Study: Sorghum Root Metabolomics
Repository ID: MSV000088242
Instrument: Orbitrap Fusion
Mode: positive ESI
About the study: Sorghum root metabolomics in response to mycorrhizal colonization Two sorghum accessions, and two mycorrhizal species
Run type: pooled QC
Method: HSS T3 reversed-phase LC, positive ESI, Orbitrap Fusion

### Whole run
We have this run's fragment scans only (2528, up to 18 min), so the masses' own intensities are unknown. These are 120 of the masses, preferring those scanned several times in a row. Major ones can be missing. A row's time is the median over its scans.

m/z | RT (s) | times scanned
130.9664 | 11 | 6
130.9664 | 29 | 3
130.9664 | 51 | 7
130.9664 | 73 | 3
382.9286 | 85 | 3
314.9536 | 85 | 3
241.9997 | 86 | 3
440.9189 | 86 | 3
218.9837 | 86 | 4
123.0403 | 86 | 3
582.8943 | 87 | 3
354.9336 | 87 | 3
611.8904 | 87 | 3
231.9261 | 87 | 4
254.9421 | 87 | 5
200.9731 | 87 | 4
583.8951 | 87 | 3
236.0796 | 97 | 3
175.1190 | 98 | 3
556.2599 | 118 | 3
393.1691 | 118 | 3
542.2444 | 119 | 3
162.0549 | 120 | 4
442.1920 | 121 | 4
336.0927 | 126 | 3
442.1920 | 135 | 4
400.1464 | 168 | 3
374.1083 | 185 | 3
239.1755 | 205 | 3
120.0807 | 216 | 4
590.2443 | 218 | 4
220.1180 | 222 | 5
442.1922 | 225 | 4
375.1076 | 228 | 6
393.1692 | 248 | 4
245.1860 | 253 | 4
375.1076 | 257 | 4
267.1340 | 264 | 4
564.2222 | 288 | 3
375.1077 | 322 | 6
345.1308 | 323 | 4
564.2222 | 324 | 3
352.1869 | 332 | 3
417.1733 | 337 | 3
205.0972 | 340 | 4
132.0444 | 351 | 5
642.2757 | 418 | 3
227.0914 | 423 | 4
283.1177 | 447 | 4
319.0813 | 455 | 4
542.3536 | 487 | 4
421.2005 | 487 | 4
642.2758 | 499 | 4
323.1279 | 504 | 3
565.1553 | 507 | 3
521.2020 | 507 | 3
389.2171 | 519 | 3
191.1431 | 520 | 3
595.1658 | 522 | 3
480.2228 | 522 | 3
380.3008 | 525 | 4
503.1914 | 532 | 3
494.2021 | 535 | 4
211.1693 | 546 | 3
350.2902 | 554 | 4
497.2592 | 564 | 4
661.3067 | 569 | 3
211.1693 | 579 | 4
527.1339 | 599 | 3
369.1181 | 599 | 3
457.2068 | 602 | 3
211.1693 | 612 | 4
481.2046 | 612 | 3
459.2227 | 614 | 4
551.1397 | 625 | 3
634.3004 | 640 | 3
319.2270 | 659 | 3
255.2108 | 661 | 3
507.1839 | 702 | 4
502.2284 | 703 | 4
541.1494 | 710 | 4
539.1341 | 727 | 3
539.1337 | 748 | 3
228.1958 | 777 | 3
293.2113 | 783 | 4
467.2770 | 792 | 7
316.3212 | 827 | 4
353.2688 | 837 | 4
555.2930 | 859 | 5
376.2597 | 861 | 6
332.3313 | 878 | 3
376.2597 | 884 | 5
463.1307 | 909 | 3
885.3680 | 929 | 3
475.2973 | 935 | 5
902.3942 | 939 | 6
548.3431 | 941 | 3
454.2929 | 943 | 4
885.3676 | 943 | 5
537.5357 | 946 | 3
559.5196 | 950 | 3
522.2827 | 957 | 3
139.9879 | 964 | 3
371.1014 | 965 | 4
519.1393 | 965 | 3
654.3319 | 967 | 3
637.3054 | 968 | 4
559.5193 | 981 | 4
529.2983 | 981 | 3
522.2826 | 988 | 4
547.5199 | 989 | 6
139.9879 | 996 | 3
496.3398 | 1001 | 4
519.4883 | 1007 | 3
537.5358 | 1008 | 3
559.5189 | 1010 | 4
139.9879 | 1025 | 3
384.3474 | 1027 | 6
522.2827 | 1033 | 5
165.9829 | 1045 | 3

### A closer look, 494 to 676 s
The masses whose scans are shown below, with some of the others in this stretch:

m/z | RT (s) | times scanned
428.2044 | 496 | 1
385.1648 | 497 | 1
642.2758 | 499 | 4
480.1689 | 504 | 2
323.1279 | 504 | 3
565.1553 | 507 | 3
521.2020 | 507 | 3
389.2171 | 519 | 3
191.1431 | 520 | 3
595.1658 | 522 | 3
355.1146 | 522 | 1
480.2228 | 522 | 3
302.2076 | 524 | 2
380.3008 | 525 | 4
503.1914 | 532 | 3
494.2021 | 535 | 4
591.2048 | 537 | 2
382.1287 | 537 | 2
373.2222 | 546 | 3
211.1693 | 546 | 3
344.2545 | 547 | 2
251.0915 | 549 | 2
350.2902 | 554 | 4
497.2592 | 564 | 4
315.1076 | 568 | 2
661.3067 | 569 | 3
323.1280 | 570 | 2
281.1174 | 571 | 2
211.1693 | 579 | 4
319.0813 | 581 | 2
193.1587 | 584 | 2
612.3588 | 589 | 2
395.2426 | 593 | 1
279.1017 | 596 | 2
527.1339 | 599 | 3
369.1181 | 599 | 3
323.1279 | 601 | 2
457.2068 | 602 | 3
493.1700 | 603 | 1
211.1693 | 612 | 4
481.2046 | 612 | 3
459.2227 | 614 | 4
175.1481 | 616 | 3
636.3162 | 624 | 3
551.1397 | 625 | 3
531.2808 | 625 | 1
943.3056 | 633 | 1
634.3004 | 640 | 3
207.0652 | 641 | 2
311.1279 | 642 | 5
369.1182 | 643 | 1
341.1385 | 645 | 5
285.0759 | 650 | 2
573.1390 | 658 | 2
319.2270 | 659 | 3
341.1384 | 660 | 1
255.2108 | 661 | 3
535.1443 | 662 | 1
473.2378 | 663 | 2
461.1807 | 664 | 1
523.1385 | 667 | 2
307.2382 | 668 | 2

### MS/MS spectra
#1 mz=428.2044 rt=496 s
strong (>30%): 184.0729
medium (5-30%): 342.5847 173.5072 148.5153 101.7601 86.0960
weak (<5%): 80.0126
A weak lead: LPC 9:1;O2, C17H34NO9P, [M+H]+.
Peak assignments:
- 80.0126 C4H2NO+
- 86.0960 C5H12N+
- 184.0729 C5H15NO4P+

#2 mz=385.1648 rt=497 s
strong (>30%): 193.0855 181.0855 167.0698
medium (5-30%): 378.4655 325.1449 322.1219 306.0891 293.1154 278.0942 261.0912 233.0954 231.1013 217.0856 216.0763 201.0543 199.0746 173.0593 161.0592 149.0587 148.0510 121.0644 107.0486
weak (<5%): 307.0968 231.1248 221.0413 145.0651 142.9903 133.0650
Tentative composition C22H25O6+.
Structure candidates, most likely first:
- COc1cc(C=CC=CC=Cc2cc(OC)c(O)c(OC)c2)cc(OC)c1O as [M+H]+ 0.28
- COCC=Cc1cc(OC)c2c(c1)C(CO)C(c1cc(OC)c(O)c(OC)c1)O2 as [M+H-H2O]+ 0.07
- something else 0.65
Peak assignments:
- 107.0486 C7H7O+
- 121.0644 C8H9O+
- 133.0650 C9H9O+
- 145.0651 C10H9O+
- 149.0587 C9H9O2+
- 161.0592 C10H9O2+
- 167.0698 C9H11O3+
- 173.0593 C11H9O2+
- 181.0855 C10H13O3+
- 193.0855 C11H13O3+
- 199.0746 C13H11O2+
- 201.0543 C12H9O3+
- 217.0856 C13H13O3+
- 231.1013 C14H15O3+
- 233.0954 C17H13O+
- 293.1154 C19H17O3+ (loss of C3H8O3)

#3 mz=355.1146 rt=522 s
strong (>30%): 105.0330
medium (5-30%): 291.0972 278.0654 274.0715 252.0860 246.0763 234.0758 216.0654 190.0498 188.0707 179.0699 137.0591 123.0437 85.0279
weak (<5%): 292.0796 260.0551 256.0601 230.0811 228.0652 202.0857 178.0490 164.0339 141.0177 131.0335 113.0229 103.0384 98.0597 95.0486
Likely calcium adduct ion: CaC11H25NO9+.

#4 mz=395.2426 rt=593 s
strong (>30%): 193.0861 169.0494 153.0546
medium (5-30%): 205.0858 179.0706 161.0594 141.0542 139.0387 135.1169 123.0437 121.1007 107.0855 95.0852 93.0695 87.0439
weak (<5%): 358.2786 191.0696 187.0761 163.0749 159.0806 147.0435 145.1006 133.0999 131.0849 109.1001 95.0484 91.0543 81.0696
Ion C22H35O6+, likely [M+H]+ of C22H34O6; structure open.
Peak assignments:
- 81.0696 C6H9+
- 87.0439 C4H7O2+
- 91.0543 C7H7+
- 93.0695 C7H9+
- 95.0852 C7H11+
- 107.0855 C8H11+
- 121.1007 C9H13+
- 123.0437 C7H7O2+
- 131.0849 C10H11+
- 133.0999 C10H13+
- 135.1169 C10H15+
- 139.0387 C7H7O3+
- 141.0542 C7H9O3+
- 147.0435 C9H7O2+
- 153.0546 C8H9O3+
- 161.0594 C10H9O2+
- 169.0494 C8H9O4+
- 191.0696 C11H11O3+
- 193.0861 C11H13O3+
- 205.0858 C12H13O3+

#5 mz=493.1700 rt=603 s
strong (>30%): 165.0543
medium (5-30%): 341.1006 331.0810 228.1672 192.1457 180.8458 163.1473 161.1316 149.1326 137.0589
Low-mass fragments fit 163.1473 C12H19+, 161.1316 C12H17+.

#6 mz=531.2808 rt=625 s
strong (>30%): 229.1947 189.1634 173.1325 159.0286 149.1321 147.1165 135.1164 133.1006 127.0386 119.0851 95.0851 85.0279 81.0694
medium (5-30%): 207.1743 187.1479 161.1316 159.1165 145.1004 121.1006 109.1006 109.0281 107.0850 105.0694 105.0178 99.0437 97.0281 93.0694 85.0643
Ion C26H43O11+, likely [M+H]+ of C26H42O11; structure open.
Peak assignments:
- 81.0694 C6H9+
- 85.0279 C4H5O2+
- 85.0643 C5H9O+
- 93.0694 C7H9+
- 95.0851 C7H11+
- 97.0281 C5H5O2+
- 99.0437 C5H7O2+
- 105.0178 C3H5O4+
- 105.0694 C8H9+
- 107.0850 C8H11+
- 109.0281 C6H5O2+
- 109.1006 C8H13+
- 119.0851 C9H11+
- 121.1006 C9H13+
- 127.0386 C6H7O3+
- 133.1006 C10H13+
- 135.1164 C10H15+
- 145.1004 C11H13+
- 147.1165 C11H15+
- 149.1321 C11H17+
- 159.0286 C6H7O5+
- 159.1165 C12H15+
- 161.1316 C12H17+
- 173.1325 C13H17+
- 187.1479 C14H19+
- 189.1634 C14H21+
- 207.1743 C14H23O+
- 229.1947 C17H25+

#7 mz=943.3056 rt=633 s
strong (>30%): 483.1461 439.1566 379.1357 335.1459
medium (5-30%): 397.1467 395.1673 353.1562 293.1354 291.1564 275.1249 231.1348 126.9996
Tentative composition C40H56NaO24+.
Peak assignments:
- 126.9996 C3H4NaO4+
- 231.1348 C13H20NaO2+
- 275.1249 C14H20NaO4+
- 291.1564 C15H24NaO4+
- 293.1354 C14H22NaO5+
- 335.1459 C16H24NaO6+
- 353.1562 C16H26NaO7+
- 379.1357 C17H24NaO8+
- 395.1673 C18H28NaO8+
- 439.1566 C19H28NaO10+
- 483.1461 C20H28NaO12+

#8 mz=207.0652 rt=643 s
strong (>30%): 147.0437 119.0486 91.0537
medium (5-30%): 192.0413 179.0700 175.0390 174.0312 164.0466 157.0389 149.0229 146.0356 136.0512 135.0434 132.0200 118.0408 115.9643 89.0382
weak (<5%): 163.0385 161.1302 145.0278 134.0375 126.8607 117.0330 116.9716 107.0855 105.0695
Ion formula C11H11O4+; adduct and structure open.
Peak assignments:
- 89.0382 C7H5+
- 91.0537 C7H7+
- 105.0695 C8H9+
- 117.0330 C8H5O+ (loss of C3H6O3)
- 119.0486 C8H7O+ (loss of C3H4O3)
- 135.0434 C8H7O2+ (loss of C3H4O2)
- 145.0278 C9H5O2+ (loss of C2H6O2)
- 147.0437 C9H7O2+ (loss of C2H4O2)
- 149.0229 C8H5O3+ (loss of C3H6O)
- 163.0385 C9H7O3+ (loss of C2H4O)
- 175.0390 C10H7O3+ (loss of CH4O)
- 179.0700 C10H11O3+ (loss of CO)
- 192.0413 C10H8O4+•

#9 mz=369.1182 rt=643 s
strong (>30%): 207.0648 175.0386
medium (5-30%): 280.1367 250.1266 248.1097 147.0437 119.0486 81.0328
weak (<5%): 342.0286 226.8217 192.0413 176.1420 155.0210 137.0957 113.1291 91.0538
Ion formula C17H21O9+; adduct and structure open. Likely class: Cinnamic acids and derivatives.
Peak assignments:
- 81.0328 C5H5O+
- 91.0538 C7H7+
- 119.0486 C8H7O+
- 147.0437 C9H7O2+
- 175.0386 C10H7O3+
- 207.0648 C11H11O4+

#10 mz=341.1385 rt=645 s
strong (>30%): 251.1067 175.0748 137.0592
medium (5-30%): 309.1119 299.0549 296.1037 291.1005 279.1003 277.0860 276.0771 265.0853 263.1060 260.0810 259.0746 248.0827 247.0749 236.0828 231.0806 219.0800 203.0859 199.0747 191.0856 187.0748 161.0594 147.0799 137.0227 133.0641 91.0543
Ion formula C20H21O5+; adduct and structure open.
Structure candidates for C20H22O6 [M+H-H2O]+, most likely first:
- Dehydrodiconiferyl alcohol, COc1cc(C2Oc3c(OC)cc(C=CCO)cc3C2CO)ccc1O 0.09
- COc1cc(C2Oc3cc(C=CCO)cc(OC)c3C2CO)ccc1O 0.03
- something else 0.88
Peak assignments:
- 91.0543 C7H7+
- 133.0641 C9H9O+
- 137.0227 C7H5O3+
- 137.0592 C8H9O2+
- 147.0799 C10H11O+
- 161.0594 C10H9O2+
- 175.0748 C11H11O2+
- 187.0748 C12H11O2+
- 191.0856 C15H11+
- 199.0747 C13H11O2+
- 219.0800 C16H11O+
- 247.0749 C17H11O2+
- 248.0827 C17H12O2+•
- 251.1067 C17H15O2+ (loss of C3H6O3)
- 259.0746 C18H11O2+
- 263.1060 C18H15O2+ (loss of C2H6O3)
- 265.0853 C17H13O3+ (loss of C3H8O2)
- 279.1003 C18H15O3+ (loss of C2H6O2)
- 291.1005 C19H15O3+
- 309.1119 C19H17O4+ (loss of CH4O)

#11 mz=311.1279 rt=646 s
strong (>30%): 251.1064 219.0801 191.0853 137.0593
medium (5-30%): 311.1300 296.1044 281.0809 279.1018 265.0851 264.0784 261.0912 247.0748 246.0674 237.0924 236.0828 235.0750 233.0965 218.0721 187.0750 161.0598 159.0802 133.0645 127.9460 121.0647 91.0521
Ion formula C19H19O4+; adduct and structure open.
Peak assignments:
- 121.0647 C8H9O+
- 133.0645 C9H9O+
- 137.0593 C8H9O2+
- 159.0802 C11H11O+
- 161.0598 C10H9O2+
- 187.0750 C12H11O2+
- 191.0853 C15H11+
- 218.0721 C16H10O+•
- 219.0801 C16H11O+ (loss of C3H8O3)
- 235.0750 C16H11O2+ (loss of C3H8O2)
- 236.0828 C16H12O2+•
- 247.0748 C17H11O2+
- 251.1064 C17H15O2+ (loss of C2H4O2)
- 265.0851 C17H13O3+ (loss of C2H6O)
- 311.1300 C19H19O4+ (precursor)

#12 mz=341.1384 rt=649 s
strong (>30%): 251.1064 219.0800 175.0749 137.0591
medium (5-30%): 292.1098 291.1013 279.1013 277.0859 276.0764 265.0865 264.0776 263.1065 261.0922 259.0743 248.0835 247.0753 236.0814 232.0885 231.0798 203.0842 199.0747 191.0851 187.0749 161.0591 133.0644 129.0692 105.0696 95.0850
Ion formula C20H21O5+; adduct and structure open.
Peak assignments:
- 95.0850 C7H11+
- 105.0696 C8H9+
- 129.0692 C10H9+
- 133.0644 C9H9O+
- 137.0591 C8H9O2+
- 161.0591 C10H9O2+
- 175.0749 C11H11O2+
- 187.0749 C12H11O2+
- 191.0851 C15H11+
- 199.0747 C13H11O2+
- 203.0842 C16H11+
- 219.0800 C16H11O+
- 231.0798 C17H11O+
- 247.0753 C17H11O2+
- 251.1064 C17H15O2+ (loss of C3H6O3)
- 259.0743 C18H11O2+
- 263.1065 C18H15O2+ (loss of C2H6O3)
- 277.0859 C18H13O3+
- 279.1013 C18H15O3+ (loss of C2H6O2)
- 291.1013 C19H15O3+

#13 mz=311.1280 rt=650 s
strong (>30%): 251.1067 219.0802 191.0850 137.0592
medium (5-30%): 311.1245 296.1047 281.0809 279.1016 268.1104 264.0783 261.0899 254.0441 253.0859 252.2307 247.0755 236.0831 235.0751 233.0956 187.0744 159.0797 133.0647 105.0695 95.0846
Ion formula C19H19O4+; adduct and structure open.
Peak assignments:
- 95.0846 C7H11+
- 105.0695 C8H9+
- 133.0647 C9H9O+
- 137.0592 C8H9O2+
- 159.0797 C11H11O+
- 187.0744 C12H11O2+
- 191.0850 C15H11+
- 219.0802 C16H11O+ (loss of C3H8O3)
- 233.0956 C17H13O+ (loss of C2H6O3)
- 235.0751 C16H11O2+ (loss of C3H8O2)
- 236.0831 C16H12O2+•
- 247.0755 C17H11O2+
- 251.1067 C17H15O2+ (loss of C2H4O2)
- 253.0859 C16H13O3+ (loss of C3H6O)
- 261.0899 C18H13O2+
- 311.1245 C19H19O4+ (precursor)

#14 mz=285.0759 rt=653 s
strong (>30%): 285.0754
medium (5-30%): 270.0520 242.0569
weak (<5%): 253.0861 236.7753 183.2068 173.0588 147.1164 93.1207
Ion formula C16H13O5+; adduct and structure open.
Peak assignments:
- 173.0588 C11H9O2+
- 242.0569 C14H10O4+•
- 270.0520 C15H10O5+•
- 285.0754 C16H13O5+ (precursor)

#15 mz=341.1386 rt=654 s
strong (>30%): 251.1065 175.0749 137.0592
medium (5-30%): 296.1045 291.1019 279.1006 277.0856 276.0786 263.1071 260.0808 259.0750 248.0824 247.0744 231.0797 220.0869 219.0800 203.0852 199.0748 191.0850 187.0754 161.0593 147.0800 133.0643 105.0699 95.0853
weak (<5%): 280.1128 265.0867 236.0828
Ion formula C20H21O5+; adduct and structure open.
Peak assignments:
- 95.0853 C7H11+
- 105.0699 C8H9+
- 133.0643 C9H9O+
- 137.0592 C8H9O2+
- 147.0800 C10H11O+
- 161.0593 C10H9O2+
- 175.0749 C11H11O2+
- 187.0754 C12H11O2+
- 191.0850 C15H11+
- 199.0748 C13H11O2+
- 203.0852 C16H11+
- 219.0800 C16H11O+
- 231.0797 C17H11O+
- 247.0744 C17H11O2+
- 248.0824 C17H12O2+•
- 251.1065 C17H15O2+ (loss of C3H6O3)
- 259.0750 C18H11O2+
- 277.0856 C18H13O3+
- 279.1006 C18H15O3+ (loss of C2H6O2)

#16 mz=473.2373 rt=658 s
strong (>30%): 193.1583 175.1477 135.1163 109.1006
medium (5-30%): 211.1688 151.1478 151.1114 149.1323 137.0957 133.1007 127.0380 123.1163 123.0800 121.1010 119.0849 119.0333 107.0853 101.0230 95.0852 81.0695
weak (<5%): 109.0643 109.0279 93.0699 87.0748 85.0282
Ion formula C23H37O10+; adduct and structure open. Likely class: Fatty Acyls.
Peak assignments:
- 81.0695 C6H9+
- 85.0282 C4H5O2+
- 93.0699 C7H9+
- 95.0852 C7H11+
- 101.0230 C4H5O3+
- 107.0853 C8H11+
- 109.0279 C6H5O2+
- 109.0643 C7H9O+
- 109.1006 C8H13+
- 119.0333 C4H7O4+
- 119.0849 C9H11+
- 121.1010 C9H13+
- 123.0800 C8H11O+
- 123.1163 C9H15+
- 127.0380 C6H7O3+
- 133.1007 C10H13+
- 135.1163 C10H15+
- 137.0957 C9H13O+
- 149.1323 C11H17+
- 151.1114 C10H15O+
- 151.1478 C11H19+
- 175.1477 C13H19+
- 193.1583 C13H21O+
- 211.1688 C13H23O2+

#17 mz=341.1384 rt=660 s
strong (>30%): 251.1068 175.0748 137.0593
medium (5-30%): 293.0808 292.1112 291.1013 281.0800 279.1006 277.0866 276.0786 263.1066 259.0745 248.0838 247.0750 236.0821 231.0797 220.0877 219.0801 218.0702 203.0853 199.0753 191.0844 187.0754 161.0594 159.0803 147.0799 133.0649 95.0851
Ion formula C20H21O5+; adduct and structure open.
Structure candidates for C20H22O6 [M+H-H2O]+, most likely first:
- Dehydrodiconiferyl alcohol, COc1cc(C2Oc3c(OC)cc(C=CCO)cc3C2CO)ccc1O 0.09
- COc1cc(C2Oc3cc(C=CCO)cc(OC)c3C2CO)ccc1O 0.03
- something else 0.88
Peak assignments:
- 95.0851 C7H11+
- 133.0649 C9H9O+
- 137.0593 C8H9O2+
- 147.0799 C10H11O+
- 159.0803 C11H11O+
- 161.0594 C10H9O2+
- 175.0748 C11H11O2+
- 187.0754 C12H11O2+
- 191.0844 C15H11+
- 199.0753 C13H11O2+
- 203.0853 C16H11+
- 219.0801 C16H11O+
- 231.0797 C17H11O+
- 247.0750 C17H11O2+
- 259.0745 C18H11O2+
- 263.1066 C18H15O2+ (loss of C2H6O3)
- 279.1006 C18H15O3+ (loss of C2H6O2)
- 281.0800 C17H13O4+ (loss of C3H8O)
- 291.1013 C19H15O3+

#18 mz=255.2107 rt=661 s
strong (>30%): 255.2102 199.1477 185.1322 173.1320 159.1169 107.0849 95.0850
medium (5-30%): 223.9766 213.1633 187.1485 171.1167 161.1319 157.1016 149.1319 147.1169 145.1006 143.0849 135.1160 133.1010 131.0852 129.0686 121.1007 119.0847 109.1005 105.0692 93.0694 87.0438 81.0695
Ion formula C19H27+; adduct and structure open.
Peak assignments:
- 81.0695 C6H9+
- 93.0694 C7H9+
- 95.0850 C7H11+
- 105.0692 C8H9+
- 107.0849 C8H11+
- 109.1005 C8H13+
- 119.0847 C9H11+
- 121.1007 C9H13+
- 129.0686 C10H9+
- 131.0852 C10H11+
- 133.1010 C10H13+
- 135.1160 C10H15+
- 143.0849 C11H11+
- 145.1006 C11H13+
- 147.1169 C11H15+
- 149.1319 C11H17+
- 157.1016 C12H13+ (loss of C7H14)
- 159.1169 C12H15+ (loss of C7H12)
- 161.1319 C12H17+ (loss of C7H10)
- 171.1167 C13H15+ (loss of C6H12)
- 173.1320 C13H17+ (loss of C6H10)
- 185.1322 C14H17+ (loss of C5H10)
- 187.1485 C14H19+ (loss of C5H8)
- 199.1477 C15H19+ (loss of C4H8)
- 213.1633 C16H21+ (loss of C3H6)
- 255.2102 C19H27+ (precursor)

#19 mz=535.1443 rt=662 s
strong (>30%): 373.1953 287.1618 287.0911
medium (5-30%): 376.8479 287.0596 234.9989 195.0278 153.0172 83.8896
Tentative composition C25H27O13+.
Peak assignments:
- 153.0172 C7H5O4+
- 195.0278 C9H7O5+
- 287.0596 C8H15O11+
- 287.0911 C16H15O5+

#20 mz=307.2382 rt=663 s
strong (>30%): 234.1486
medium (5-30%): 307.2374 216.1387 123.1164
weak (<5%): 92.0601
Ion formula C18H31N2O2+; adduct and structure open.
Structure candidates for C18H30N2O2 [M+H]+, most likely first:
- CC1CCC2C(=O)N(C3CC(C)(C)NC(C)(C)C3)C(=O)C2C1 0.23
- CC1CCCc2c1c(O)n(C1CC(C)(C)NC(C)(C)C1)c2O 0.06
- something else 0.71
Peak assignments:
- 123.1164 C9H15+
- 234.1486 C14H20NO2+ (loss of C4H11N)
- 307.2374 C18H31N2O2+ (precursor)

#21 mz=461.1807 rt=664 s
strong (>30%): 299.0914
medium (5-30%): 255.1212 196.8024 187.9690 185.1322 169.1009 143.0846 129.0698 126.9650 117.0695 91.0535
Low-mass fragments fit 169.1009 C13H13+, 143.0846 C11H11+, 129.0698 C10H9+, 117.0695 C9H9+, 91.0535 C7H7+.

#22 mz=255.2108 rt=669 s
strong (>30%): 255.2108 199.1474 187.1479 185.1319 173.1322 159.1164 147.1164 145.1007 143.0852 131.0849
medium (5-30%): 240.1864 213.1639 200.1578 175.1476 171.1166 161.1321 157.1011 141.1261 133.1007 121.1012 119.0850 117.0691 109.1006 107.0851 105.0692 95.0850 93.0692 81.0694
Ion formula C19H27+; adduct and structure open. Likely class: Steroids and steroid derivatives.
Peak assignments:
- 81.0694 C6H9+
- 93.0692 C7H9+
- 95.0850 C7H11+
- 105.0692 C8H9+
- 107.0851 C8H11+
- 109.1006 C8H13+
- 117.0691 C9H9+
- 119.0850 C9H11+
- 121.1012 C9H13+
- 131.0849 C10H11+
- 133.1007 C10H13+
- 143.0852 C11H11+
- 145.1007 C11H13+
- 147.1164 C11H15+
- 157.1011 C12H13+ (loss of C7H14)
- 159.1164 C12H15+ (loss of C7H12)
- 161.1321 C12H17+ (loss of C7H10)
- 171.1166 C13H15+ (loss of C6H12)
- 173.1322 C13H17+ (loss of C6H10)
- 175.1476 C13H19+ (loss of C6H8)
- 185.1319 C14H17+ (loss of C5H10)
- 187.1479 C14H19+ (loss of C5H8)
- 199.1474 C15H19+ (loss of C4H8)
- 213.1639 C16H21+ (loss of C3H6)
- 255.2108 C19H27+ (precursor)

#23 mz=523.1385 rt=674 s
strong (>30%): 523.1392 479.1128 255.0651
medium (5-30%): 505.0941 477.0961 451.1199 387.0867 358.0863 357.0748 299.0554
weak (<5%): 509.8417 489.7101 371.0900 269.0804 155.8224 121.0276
Low-mass fragments fit 121.0276 C7H5O2+. Tentative formulas, best first: C26H28NaO8S+ 0.20.

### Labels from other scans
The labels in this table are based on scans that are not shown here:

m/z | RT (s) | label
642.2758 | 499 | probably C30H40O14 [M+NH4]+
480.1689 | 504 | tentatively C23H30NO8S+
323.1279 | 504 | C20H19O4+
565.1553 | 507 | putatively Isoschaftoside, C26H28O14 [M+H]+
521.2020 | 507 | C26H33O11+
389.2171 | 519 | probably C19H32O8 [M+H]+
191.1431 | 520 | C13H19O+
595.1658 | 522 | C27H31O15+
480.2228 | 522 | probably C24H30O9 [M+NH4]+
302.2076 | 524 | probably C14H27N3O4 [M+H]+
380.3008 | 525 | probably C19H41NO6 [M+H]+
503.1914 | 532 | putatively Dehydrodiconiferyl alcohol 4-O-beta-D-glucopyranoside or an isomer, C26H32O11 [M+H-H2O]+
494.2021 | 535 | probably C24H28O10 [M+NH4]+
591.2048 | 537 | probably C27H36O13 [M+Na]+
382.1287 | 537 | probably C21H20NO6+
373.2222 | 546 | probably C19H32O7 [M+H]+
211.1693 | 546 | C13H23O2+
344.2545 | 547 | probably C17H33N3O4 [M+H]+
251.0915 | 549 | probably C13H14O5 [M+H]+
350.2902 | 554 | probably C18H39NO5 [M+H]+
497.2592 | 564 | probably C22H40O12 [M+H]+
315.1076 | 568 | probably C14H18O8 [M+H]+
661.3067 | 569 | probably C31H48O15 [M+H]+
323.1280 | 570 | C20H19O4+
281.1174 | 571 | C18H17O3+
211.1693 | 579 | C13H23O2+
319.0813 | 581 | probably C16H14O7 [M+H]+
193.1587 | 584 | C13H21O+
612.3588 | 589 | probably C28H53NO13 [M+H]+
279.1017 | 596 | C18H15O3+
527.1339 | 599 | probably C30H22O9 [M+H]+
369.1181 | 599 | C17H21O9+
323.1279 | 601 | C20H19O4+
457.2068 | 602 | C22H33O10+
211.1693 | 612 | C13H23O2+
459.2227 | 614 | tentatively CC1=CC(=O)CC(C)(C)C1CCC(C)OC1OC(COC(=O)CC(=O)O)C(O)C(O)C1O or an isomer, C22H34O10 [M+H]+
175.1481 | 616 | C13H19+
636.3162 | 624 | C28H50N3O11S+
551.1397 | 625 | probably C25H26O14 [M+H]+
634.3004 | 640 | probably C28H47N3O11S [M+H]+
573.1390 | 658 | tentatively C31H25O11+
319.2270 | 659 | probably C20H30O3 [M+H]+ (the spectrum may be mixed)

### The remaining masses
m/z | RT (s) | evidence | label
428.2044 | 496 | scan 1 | tentatively LPC 9:1;O2, C17H34NO9P [M+H]+
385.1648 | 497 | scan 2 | tentatively C22H25O6+
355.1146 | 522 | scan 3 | probably a calcium adduct ion
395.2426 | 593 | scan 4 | probably C22H34O6 [M+H]+
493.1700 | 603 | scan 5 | unknown
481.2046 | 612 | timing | probably [M+Na]+ of the molecule that gives 459.2227 (C22H34O10)
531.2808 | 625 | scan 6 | probably C26H42O11 [M+H]+
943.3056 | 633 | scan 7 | tentatively C40H56NaO24+
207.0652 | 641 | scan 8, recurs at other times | C11H11O4+ (perhaps background, or a peak's tail)
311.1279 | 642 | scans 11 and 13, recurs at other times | C19H19O4+ (perhaps background, or a peak's tail)
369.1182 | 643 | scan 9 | C17H21O9+
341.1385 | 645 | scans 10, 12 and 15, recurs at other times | C20H21O5+ (perhaps background, or a peak's tail)
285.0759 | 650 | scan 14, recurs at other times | C16H13O5+ (perhaps background, or a peak's tail)
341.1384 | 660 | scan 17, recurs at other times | C20H21O5+ (perhaps background, or a peak's tail)
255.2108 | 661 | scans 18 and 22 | C19H27+
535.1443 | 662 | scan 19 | tentatively C25H27O13+
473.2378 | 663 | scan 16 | C23H37O10+
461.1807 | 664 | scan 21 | unknown
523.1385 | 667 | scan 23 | unknown
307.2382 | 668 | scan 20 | C18H31N2O2+

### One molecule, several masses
- At 614 s, 2 masses probably come from one molecule, tentatively CC1=CC(=O)CC(C)(C)C1CCC(C)OC1OC(COC(=O)CC(=O)O)C(O)C(O)C1O or an isomer (C22H34O10): 459.2227 [M+H]+ and 481.2046 [M+Na]+.